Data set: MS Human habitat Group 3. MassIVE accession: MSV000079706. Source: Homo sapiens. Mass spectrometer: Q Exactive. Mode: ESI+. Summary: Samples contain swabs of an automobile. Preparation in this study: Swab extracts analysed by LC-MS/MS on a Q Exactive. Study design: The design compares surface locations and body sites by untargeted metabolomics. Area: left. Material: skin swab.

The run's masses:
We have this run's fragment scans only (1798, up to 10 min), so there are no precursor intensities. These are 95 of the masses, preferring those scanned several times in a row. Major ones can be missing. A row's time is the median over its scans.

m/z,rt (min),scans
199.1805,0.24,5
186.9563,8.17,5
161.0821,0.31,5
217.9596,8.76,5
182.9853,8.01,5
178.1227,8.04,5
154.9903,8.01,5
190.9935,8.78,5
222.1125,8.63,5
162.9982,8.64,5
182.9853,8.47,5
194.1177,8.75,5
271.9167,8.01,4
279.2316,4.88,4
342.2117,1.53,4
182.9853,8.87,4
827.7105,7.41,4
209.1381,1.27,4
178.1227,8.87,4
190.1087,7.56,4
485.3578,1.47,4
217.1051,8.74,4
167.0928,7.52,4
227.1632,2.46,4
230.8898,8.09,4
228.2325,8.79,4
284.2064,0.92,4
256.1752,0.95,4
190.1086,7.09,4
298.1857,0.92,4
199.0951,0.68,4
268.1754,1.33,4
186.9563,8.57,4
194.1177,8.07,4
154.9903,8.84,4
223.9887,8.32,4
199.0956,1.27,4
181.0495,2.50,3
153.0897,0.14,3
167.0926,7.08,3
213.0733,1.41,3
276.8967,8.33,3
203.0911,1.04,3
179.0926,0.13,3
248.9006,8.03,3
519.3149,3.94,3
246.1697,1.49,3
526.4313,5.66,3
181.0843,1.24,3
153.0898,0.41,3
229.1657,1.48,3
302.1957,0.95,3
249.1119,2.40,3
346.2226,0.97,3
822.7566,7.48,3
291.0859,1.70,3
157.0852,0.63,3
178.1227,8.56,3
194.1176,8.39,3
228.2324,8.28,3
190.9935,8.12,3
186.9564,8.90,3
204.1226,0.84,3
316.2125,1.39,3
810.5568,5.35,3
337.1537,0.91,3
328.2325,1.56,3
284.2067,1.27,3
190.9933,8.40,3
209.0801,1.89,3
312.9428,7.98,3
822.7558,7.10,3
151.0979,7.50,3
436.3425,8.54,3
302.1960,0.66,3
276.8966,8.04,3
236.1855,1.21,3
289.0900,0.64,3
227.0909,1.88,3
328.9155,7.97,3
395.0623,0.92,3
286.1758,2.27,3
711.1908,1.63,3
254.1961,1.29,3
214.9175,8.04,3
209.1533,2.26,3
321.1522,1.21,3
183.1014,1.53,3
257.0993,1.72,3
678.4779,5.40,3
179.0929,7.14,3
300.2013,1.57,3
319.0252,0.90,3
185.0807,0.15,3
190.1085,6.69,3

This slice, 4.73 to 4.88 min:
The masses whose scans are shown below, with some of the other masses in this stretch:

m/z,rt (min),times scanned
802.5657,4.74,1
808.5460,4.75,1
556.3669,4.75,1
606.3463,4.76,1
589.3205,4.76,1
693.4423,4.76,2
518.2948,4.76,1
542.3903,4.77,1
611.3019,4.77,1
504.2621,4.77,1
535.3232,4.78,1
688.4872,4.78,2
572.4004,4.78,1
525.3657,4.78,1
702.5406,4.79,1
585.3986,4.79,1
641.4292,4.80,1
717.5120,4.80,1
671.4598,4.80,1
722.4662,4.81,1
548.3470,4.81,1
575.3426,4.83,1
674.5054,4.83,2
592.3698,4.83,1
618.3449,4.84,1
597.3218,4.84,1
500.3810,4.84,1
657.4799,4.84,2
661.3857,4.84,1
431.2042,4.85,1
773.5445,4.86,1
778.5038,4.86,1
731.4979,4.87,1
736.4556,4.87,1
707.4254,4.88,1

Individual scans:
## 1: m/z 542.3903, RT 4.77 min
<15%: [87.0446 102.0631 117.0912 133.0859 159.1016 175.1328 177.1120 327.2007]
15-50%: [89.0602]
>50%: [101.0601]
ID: Best ion formula, uncertain: C26H56NO10+. Estimated probability 0.64.
Annotated peaks: 89.0602 C4H9O2+; 101.0601 C5H9O2+; 117.0912 C6H13O2+

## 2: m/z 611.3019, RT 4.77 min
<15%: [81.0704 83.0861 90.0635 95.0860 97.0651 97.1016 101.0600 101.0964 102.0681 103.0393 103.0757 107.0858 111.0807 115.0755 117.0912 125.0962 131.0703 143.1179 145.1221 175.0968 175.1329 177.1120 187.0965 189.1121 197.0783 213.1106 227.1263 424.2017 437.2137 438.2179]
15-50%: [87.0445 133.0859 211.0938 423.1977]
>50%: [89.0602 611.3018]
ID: Best ion formula, uncertain: C29H48NaO12+.
Annotated peaks: 81.0704 C6H9+; 83.0861 C6H11+; 87.0445 C4H7O2+; 89.0602 C4H9O2+; 95.0860 C7H11+; 97.1016 C7H13+; 101.0600 C5H9O2+; 101.0964 C6H13O+; 103.0393 C4H7O3+; 103.0757 C5H11O2+; 107.0858 C8H11+; 111.0807 C7H11O+; 115.0755 C6H11O2+; 117.0912 C6H13O2+; 125.0962 C8H13O+; 131.0703 C6H11O3+; 145.1221 C8H17O2+; 175.0968 C8H15O4+; 175.1329 C9H19O3+; 187.0965 C9H15O4+; 189.1121 C9H17O4+; 197.0783 C8H14NaO4+; 211.0938 C9H16NaO4+; 213.1106 C9H18NaO4+; 227.1263 C10H20NaO4+; 611.3018 precursor

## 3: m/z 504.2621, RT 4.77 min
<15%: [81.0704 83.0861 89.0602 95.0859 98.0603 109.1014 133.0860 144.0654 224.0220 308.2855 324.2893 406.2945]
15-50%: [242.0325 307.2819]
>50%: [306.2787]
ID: Best ion formula, uncertain: C24H42NO8S+. Estimated probability 0.56.
Annotated peaks: 81.0704 C6H9+; 89.0602 C4H9O2+; 98.0603 C5H8NO+; 224.0220 C6H10NO6S+; 242.0325 C6H12NO7S+; 306.2787 C20H36NO+
Ranked candidates: 20% CCCCCCCCCCCCCC=CC=CC(=O)NCCOC(=O)CC(C(=O)O)S(=O)(=O)O as [M+H]+; 3% CCCCCCC(O)CC=CCCCCCCCC(=O)NCCOC(=O)C(CC(=O)O)S(=O)(=O)O as [M+H-H2O]+; 77% something else

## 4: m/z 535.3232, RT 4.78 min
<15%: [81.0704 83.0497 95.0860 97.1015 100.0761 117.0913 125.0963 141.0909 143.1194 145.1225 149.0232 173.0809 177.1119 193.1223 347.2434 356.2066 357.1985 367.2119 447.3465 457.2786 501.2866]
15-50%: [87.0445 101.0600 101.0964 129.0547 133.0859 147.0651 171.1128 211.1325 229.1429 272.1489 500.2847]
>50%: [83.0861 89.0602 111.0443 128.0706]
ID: Mass differences fit C6H6 to 457.2786. By mass alone: 145.1225 C8H17O2+, 129.0547 C6H9O3+, 128.0706 C6H10NO2+, 125.0963 C8H13O+, 117.0913 C6H13O2+, 111.0443 C6H7O2+, 101.0964 C6H13O+, 101.0600 C5H9O2+, 100.0761 C5H10NO+, 97.1015 C7H13+, 95.0860 C7H11+, 89.0602 C4H9O2+, 87.0445 C4H7O2+, 83.0861 C6H11+, 83.0497 C5H7O+, 81.0704 C6H9+. Commonly read as 89.0602 (polyethylene glycol unit), though other structures fit.

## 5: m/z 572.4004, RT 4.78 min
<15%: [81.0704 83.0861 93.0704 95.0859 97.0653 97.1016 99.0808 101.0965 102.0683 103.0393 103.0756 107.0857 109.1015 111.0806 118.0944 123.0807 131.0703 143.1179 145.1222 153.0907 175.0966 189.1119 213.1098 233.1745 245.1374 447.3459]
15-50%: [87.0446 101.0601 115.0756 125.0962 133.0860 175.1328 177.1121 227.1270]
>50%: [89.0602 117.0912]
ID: Best ion formula, uncertain: C27H58NO11+. The call may need more than this one scan. Estimated probability 0.58.
Annotated peaks: 81.0704 C6H9+; 83.0861 C6H11+; 87.0446 C4H7O2+; 89.0602 C4H9O2+; 93.0704 C7H9+; 95.0859 C7H11+; 97.0653 C6H9O+; 97.1016 C7H13+; 99.0808 C6H11O+; 101.0601 C5H9O2+; 101.0965 C6H13O+; 103.0393 C4H7O3+; 103.0756 C5H11O2+; 107.0857 C8H11+; 109.1015 C8H13+; 111.0806 C7H11O+; 115.0756 C6H11O2+; 117.0912 C6H13O2+; 123.0807 C8H11O+; 125.0962 C8H13O+; 131.0703 C6H11O3+; 145.1222 C8H17O2+; 153.0907 C9H13O2+; 175.0966 C8H15O4+; 175.1328 C9H19O3+; 189.1119 C9H17O4+; 233.1745 C12H25O4+

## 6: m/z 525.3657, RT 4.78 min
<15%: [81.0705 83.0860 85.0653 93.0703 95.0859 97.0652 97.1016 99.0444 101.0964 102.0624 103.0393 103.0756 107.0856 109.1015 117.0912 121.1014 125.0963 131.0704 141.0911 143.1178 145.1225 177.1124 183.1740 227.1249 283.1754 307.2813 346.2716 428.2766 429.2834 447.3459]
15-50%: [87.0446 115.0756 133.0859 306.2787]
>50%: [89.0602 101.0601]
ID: By mass alone: 125.0963 C8H13O+, 117.0912 C6H13O2+, 115.0756 C6H11O2+, 101.0601 C5H9O2+, 97.0652 C6H9O+, 95.0859 C7H11+, 89.0602 C4H9O2+, 87.0446 C4H7O2+, 83.0860 C6H11+, 81.0705 C6H9+. Commonly read as 89.0602 (polyethylene glycol unit), though other structures fit. Formula candidates: C25H54N2O7P+ 0.18.

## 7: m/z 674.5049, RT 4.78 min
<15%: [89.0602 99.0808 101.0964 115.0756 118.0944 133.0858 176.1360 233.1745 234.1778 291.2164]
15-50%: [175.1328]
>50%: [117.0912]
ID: Likely PPG (11), CC(O)COC(C)COC(C)COC(C)COC(C)COC(C)COC(C)COC(C)COC(C)COC(C)COC(C)CO (C33H68O12, [M+NH4]+). Estimated probability 0.71.
Annotated peaks: 99.0808 C6H11O+; 101.0964 C6H13O+; 115.0756 C6H11O2+; 117.0912 C6H13O2+; 175.1328 C9H19O3+; 233.1745 C12H25O4+
Ranked candidates for C33H68O12 [M+NH4]+: 71% PPG (11), CC(O)COC(C)COC(C)COC(C)COC(C)COC(C)COC(C)COC(C)COC(C)COC(C)COC(C)CO; 29% something else

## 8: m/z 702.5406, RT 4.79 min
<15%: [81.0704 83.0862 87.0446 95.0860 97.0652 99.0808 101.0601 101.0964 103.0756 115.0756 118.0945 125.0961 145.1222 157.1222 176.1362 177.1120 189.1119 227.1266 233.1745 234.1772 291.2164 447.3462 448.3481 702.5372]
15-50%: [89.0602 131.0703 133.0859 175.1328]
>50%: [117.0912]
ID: By mass alone: 131.0703 C6H11O3+, 117.0912 C6H13O2+, 115.0756 C6H11O2+, 101.0964 C6H13O+, 101.0601 C5H9O2+, 99.0808 C6H11O+, 89.0602 C4H9O2+, 87.0446 C4H7O2+. Commonly read as 89.0602 (polyethylene glycol unit), though other structures fit.

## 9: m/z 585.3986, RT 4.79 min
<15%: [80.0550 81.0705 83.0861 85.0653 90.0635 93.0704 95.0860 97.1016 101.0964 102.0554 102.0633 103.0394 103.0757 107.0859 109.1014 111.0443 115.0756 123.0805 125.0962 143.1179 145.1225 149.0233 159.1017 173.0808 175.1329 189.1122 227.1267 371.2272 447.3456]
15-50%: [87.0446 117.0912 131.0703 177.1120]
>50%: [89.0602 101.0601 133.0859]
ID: Formula candidates: C32H57O9+ 0.73. If right, neutral C32H56O9, [M+H]+. Under C32H57O9+: fragments: 371.2272 C16H35O9+, 189.1122 C9H17O4+, 175.1329 C9H19O3+, 149.0233 C8H5O3+, 145.1225 C8H17O2+, 131.0703 C6H11O3+, 125.0962 C8H13O+, 117.0912 C6H13O2+, 115.0756 C6H11O2+, 109.1014 C8H13+, 107.0859 C8H11+, 103.0757 C5H11O2+, 103.0394 C4H7O3+, 101.0964 C6H13O+, 101.0601 C5H9O2+, 97.1016 C7H13+, 95.0860 C7H11+, 87.0446 C4H7O2+, 83.0861 C6H11+, 81.0705 C6H9+.

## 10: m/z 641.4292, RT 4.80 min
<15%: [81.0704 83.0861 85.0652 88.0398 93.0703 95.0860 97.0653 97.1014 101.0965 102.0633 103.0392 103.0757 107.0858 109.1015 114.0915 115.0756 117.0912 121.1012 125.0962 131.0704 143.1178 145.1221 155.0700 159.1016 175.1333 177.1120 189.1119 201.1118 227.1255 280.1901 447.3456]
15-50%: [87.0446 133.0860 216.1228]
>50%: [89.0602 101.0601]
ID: By mass alone: 131.0704 C6H11O3+, 125.0962 C8H13O+, 117.0912 C6H13O2+, 115.0756 C6H11O2+, 101.0601 C5H9O2+, 89.0602 C4H9O2+, 87.0446 C4H7O2+, 83.0861 C6H11+. Commonly read as 89.0602 (polyethylene glycol unit), though other structures fit.

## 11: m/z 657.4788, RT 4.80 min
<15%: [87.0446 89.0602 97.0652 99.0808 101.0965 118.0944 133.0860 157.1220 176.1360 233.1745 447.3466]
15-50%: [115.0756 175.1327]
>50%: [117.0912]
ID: Comes out with scan 7, and the two masses fit one molecule, C33H68O12, as [M+NH4]+ there and [M+H]+ here. Likely PPG (11), CC(O)COC(C)COC(C)COC(C)COC(C)COC(C)COC(C)COC(C)COC(C)COC(C)COC(C)CO (C33H68O12, [M+H]+). Estimated probability 0.89. Likely class: Organooxygen compounds.
Annotated peaks: 89.0602 C4H9O2+ (piece *COC(C)CO); 99.0808 C6H11O+; 101.0965 C6H13O+; 115.0756 C6H11O2+; 117.0912 C6H13O2+; 175.1327 C9H19O3+; 233.1745 C12H25O4+
Ranked candidates for C33H68O12 [M+H]+: 89% PPG (11), CC(O)COC(C)COC(C)COC(C)COC(C)COC(C)COC(C)COC(C)COC(C)COC(C)COC(C)CO; 11% something else

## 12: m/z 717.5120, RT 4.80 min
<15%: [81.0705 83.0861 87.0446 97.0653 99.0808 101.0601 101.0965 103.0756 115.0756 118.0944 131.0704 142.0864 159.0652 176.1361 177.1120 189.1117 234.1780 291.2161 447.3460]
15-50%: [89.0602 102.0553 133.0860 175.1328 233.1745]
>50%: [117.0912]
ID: By mass alone: 131.0704 C6H11O3+, 117.0912 C6H13O2+, 115.0756 C6H11O2+, 102.0553 C4H8NO2+, 101.0965 C6H13O+, 89.0602 C4H9O2+, 87.0446 C4H7O2+. Commonly read as 89.0602 (polyethylene glycol unit), though other structures fit.

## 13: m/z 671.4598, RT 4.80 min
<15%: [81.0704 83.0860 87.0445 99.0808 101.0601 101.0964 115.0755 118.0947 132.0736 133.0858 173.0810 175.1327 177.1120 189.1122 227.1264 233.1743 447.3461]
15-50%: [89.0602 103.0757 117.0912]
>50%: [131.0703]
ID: By mass alone: 131.0703 C6H11O3+, 117.0912 C6H13O2+, 115.0755 C6H11O2+, 103.0757 C5H11O2+, 89.0602 C4H9O2+, 87.0445 C4H7O2+. Commonly read as 89.0602 (polyethylene glycol unit), though other structures fit.

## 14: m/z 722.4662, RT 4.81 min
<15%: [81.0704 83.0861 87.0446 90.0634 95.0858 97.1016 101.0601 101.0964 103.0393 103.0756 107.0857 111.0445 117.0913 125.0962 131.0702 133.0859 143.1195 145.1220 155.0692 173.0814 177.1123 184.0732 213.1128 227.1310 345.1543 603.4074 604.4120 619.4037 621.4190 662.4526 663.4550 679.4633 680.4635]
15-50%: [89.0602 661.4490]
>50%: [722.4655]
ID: By mass alone: 173.0814 C8H13O4+, 131.0702 C6H11O3+, 125.0962 C8H13O+, 117.0913 C6H13O2+, 107.0857 C8H11+, 103.0756 C5H11O2+, 103.0393 C4H7O3+, 101.0964 C6H13O+, 101.0601 C5H9O2+, 95.0858 C7H11+, 89.0602 C4H9O2+, 87.0446 C4H7O2+, 83.0861 C6H11+, 81.0704 C6H9+. Commonly read as 89.0602 (polyethylene glycol unit), though other structures fit.

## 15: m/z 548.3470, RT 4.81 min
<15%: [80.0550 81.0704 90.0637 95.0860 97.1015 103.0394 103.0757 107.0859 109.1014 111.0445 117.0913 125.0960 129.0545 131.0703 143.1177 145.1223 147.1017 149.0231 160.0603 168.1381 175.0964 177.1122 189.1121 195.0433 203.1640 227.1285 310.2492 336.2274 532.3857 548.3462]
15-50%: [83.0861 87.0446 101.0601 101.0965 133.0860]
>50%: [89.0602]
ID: By mass alone: 145.1223 C8H17O2+, 125.0960 C8H13O+, 117.0913 C6H13O2+, 103.0394 C4H7O3+, 101.0965 C6H13O+, 101.0601 C5H9O2+, 95.0860 C7H11+, 89.0602 C4H9O2+, 87.0446 C4H7O2+, 83.0861 C6H11+, 81.0704 C6H9+. Commonly read as 89.0602 (polyethylene glycol unit), though other structures fit.

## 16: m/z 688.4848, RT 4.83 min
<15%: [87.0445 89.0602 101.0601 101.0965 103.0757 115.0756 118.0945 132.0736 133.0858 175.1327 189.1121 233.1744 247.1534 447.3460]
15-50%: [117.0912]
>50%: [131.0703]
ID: Ion C33H70NO13+, likely [M+NH4]+ of C33H66O13; structure open. Estimated probability 0.96.
Annotated peaks: 89.0602 C4H9O2+; 103.0757 C5H11O2+; 115.0756 C6H11O2+; 117.0912 C6H13O2+; 131.0703 C6H11O3+; 175.1327 C9H19O3+; 189.1121 C9H17O4+
Ranked candidates for C33H66O13 [M+NH4]+: 12% CC(O)COC(C)COC(C)COC(C)COC(C)COC(C)COC(C)COC(C)COC(C)COC(C)COC(C)C(=O)O (in silico); 6% CC(O)COC(C)COC(C)COC(C)COC(C)COC(C)COC(C)COC(C)COC(C)COC(C)COCCC(=O)O; 82% something else

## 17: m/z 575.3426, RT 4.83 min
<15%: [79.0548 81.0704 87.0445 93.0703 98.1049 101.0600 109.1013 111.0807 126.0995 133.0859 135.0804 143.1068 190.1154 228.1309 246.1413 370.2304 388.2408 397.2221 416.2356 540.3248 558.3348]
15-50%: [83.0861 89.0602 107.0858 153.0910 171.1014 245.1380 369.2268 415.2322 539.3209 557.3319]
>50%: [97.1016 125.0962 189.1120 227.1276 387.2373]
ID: Best ion formula, uncertain: C29H51O11+.
Annotated peaks: 79.0548 C6H7+; 81.0704 C6H9+; 83.0861 C6H11+; 87.0445 C4H7O2+; 89.0602 C4H9O2+; 93.0703 C7H9+; 97.1016 C7H13+; 101.0600 C5H9O2+; 107.0858 C8H11+; 125.0962 C8H13O+; 135.0804 C9H11O+; 143.1068 C8H15O2+; 153.0910 C9H13O2+; 171.1014 C9H15O3+; 189.1120 C9H17O4+; 227.1276 C12H19O4+; 245.1380 C12H21O5+; 369.2268 C20H33O6+; 387.2373 C20H35O7+; 397.2221 C21H33O7+; 415.2322 C21H35O8+; 539.3209 C29H47O9+ loss of 2 H2O; 557.3319 C29H49O10+ loss of H2O

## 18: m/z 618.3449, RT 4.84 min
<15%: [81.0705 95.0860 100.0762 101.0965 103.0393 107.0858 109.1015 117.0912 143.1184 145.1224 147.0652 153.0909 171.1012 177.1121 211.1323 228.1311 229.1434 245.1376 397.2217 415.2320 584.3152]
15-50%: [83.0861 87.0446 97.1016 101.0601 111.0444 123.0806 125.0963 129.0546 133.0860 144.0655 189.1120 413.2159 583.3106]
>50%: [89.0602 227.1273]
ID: Mass differences fit H2O + NH3 to 583.3106. By mass alone: 145.1224 C8H17O2+, 144.0655 C6H10NO3+, 143.1184 C7H15N2O+, 129.0546 C6H9O3+, 125.0963 C8H13O+, 123.0806 C8H11O+, 117.0912 C6H13O2+, 111.0444 C6H7O2+, 109.1015 C8H13+, 107.0858 C8H11+, 103.0393 C4H7O3+, 101.0965 C6H13O+, 101.0601 C5H9O2+, 100.0762 C5H10NO+, 97.1016 C7H13+, 95.0860 C7H11+, 89.0602 C4H9O2+, 87.0446 C4H7O2+, 83.0861 C6H11+, 81.0705 C6H9+. Commonly read as 89.0602 (polyethylene glycol unit), though other structures fit.

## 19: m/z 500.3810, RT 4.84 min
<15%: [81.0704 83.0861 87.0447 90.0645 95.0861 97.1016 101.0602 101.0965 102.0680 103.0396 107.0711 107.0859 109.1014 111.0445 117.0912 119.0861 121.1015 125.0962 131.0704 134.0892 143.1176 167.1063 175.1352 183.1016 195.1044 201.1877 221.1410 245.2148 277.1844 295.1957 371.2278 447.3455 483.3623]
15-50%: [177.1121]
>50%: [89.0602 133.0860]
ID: Ion C24H54NO9+, likely [M+NH4]+ of C24H50O9; structure open. Estimated probability 0.94. Likely class: Organooxygen compounds.
Annotated peaks: 81.0704 C6H9+; 83.0861 C6H11+; 87.0447 C4H7O2+; 89.0602 C4H9O2+; 95.0861 C7H11+; 101.0602 C5H9O2+; 117.0912 C6H13O2+; 125.0962 C8H13O+
Ranked candidates for C24H50O9 [M+NH4]+: 47% CCCCCCCCOCCOCCOCCOCCOCCOCCOCCOCCO; 5% CCCCC(CC)COCCOCCOCCOCCOCCOCCOCCOCCO; 48% something else

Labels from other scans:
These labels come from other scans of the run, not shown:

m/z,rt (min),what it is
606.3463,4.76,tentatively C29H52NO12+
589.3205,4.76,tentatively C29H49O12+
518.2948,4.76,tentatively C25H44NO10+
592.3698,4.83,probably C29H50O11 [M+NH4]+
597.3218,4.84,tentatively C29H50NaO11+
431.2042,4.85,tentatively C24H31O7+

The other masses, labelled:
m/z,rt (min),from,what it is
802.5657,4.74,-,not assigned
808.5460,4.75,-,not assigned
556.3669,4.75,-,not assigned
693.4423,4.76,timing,probably [M+Na]+ of the molecule that gives 688.4872 (C33H66O13)
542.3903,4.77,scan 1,tentatively C26H56NO10+
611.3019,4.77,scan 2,tentatively C29H48NaO12+
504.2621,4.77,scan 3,tentatively C24H42NO8S+
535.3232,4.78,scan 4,not assigned
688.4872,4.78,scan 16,probably C33H66O13 [M+NH4]+
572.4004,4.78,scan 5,tentatively C27H58NO11+
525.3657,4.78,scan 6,not assigned
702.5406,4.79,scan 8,not assigned
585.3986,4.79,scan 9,not assigned
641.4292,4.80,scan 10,not assigned
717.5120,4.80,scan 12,not assigned
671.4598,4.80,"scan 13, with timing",probably [M+H]+ of the molecule that gives 688.4872 (C33H66O13)
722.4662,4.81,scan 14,not assigned
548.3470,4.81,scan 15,not assigned
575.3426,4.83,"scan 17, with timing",probably [M+H]+ of the molecule that gives 592.3698 (C29H50O11)
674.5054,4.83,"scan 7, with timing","probably [M+NH4]+ of the molecule that gives 657.4799 (likely PPG (11)), usually a lab contaminant"
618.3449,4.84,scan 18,not assigned
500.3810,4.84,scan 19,probably C24H50O9 [M+NH4]+
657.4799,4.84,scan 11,"likely PPG (11), C33H68O12 [M+H]+, usually a lab contaminant"
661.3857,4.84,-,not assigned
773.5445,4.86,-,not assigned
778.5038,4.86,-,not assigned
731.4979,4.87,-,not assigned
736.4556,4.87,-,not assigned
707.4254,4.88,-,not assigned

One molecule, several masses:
- At 4.78 min, 3 masses probably come from one molecule, C33H66O13: 688.4872 [M+NH4]+, 671.4598 [M+H]+ and 693.4423 [M+Na]+.
- At 4.83 min, 2 masses probably come from one molecule, C29H50O11: 592.3698 [M+NH4]+ and 575.3426 [M+H]+.
- At 4.84 min, 2 masses probably come from one molecule, likely PPG (11) (C33H68O12), usually a lab contaminant: 657.4799 [M+H]+ and 674.5054 [M+NH4]+.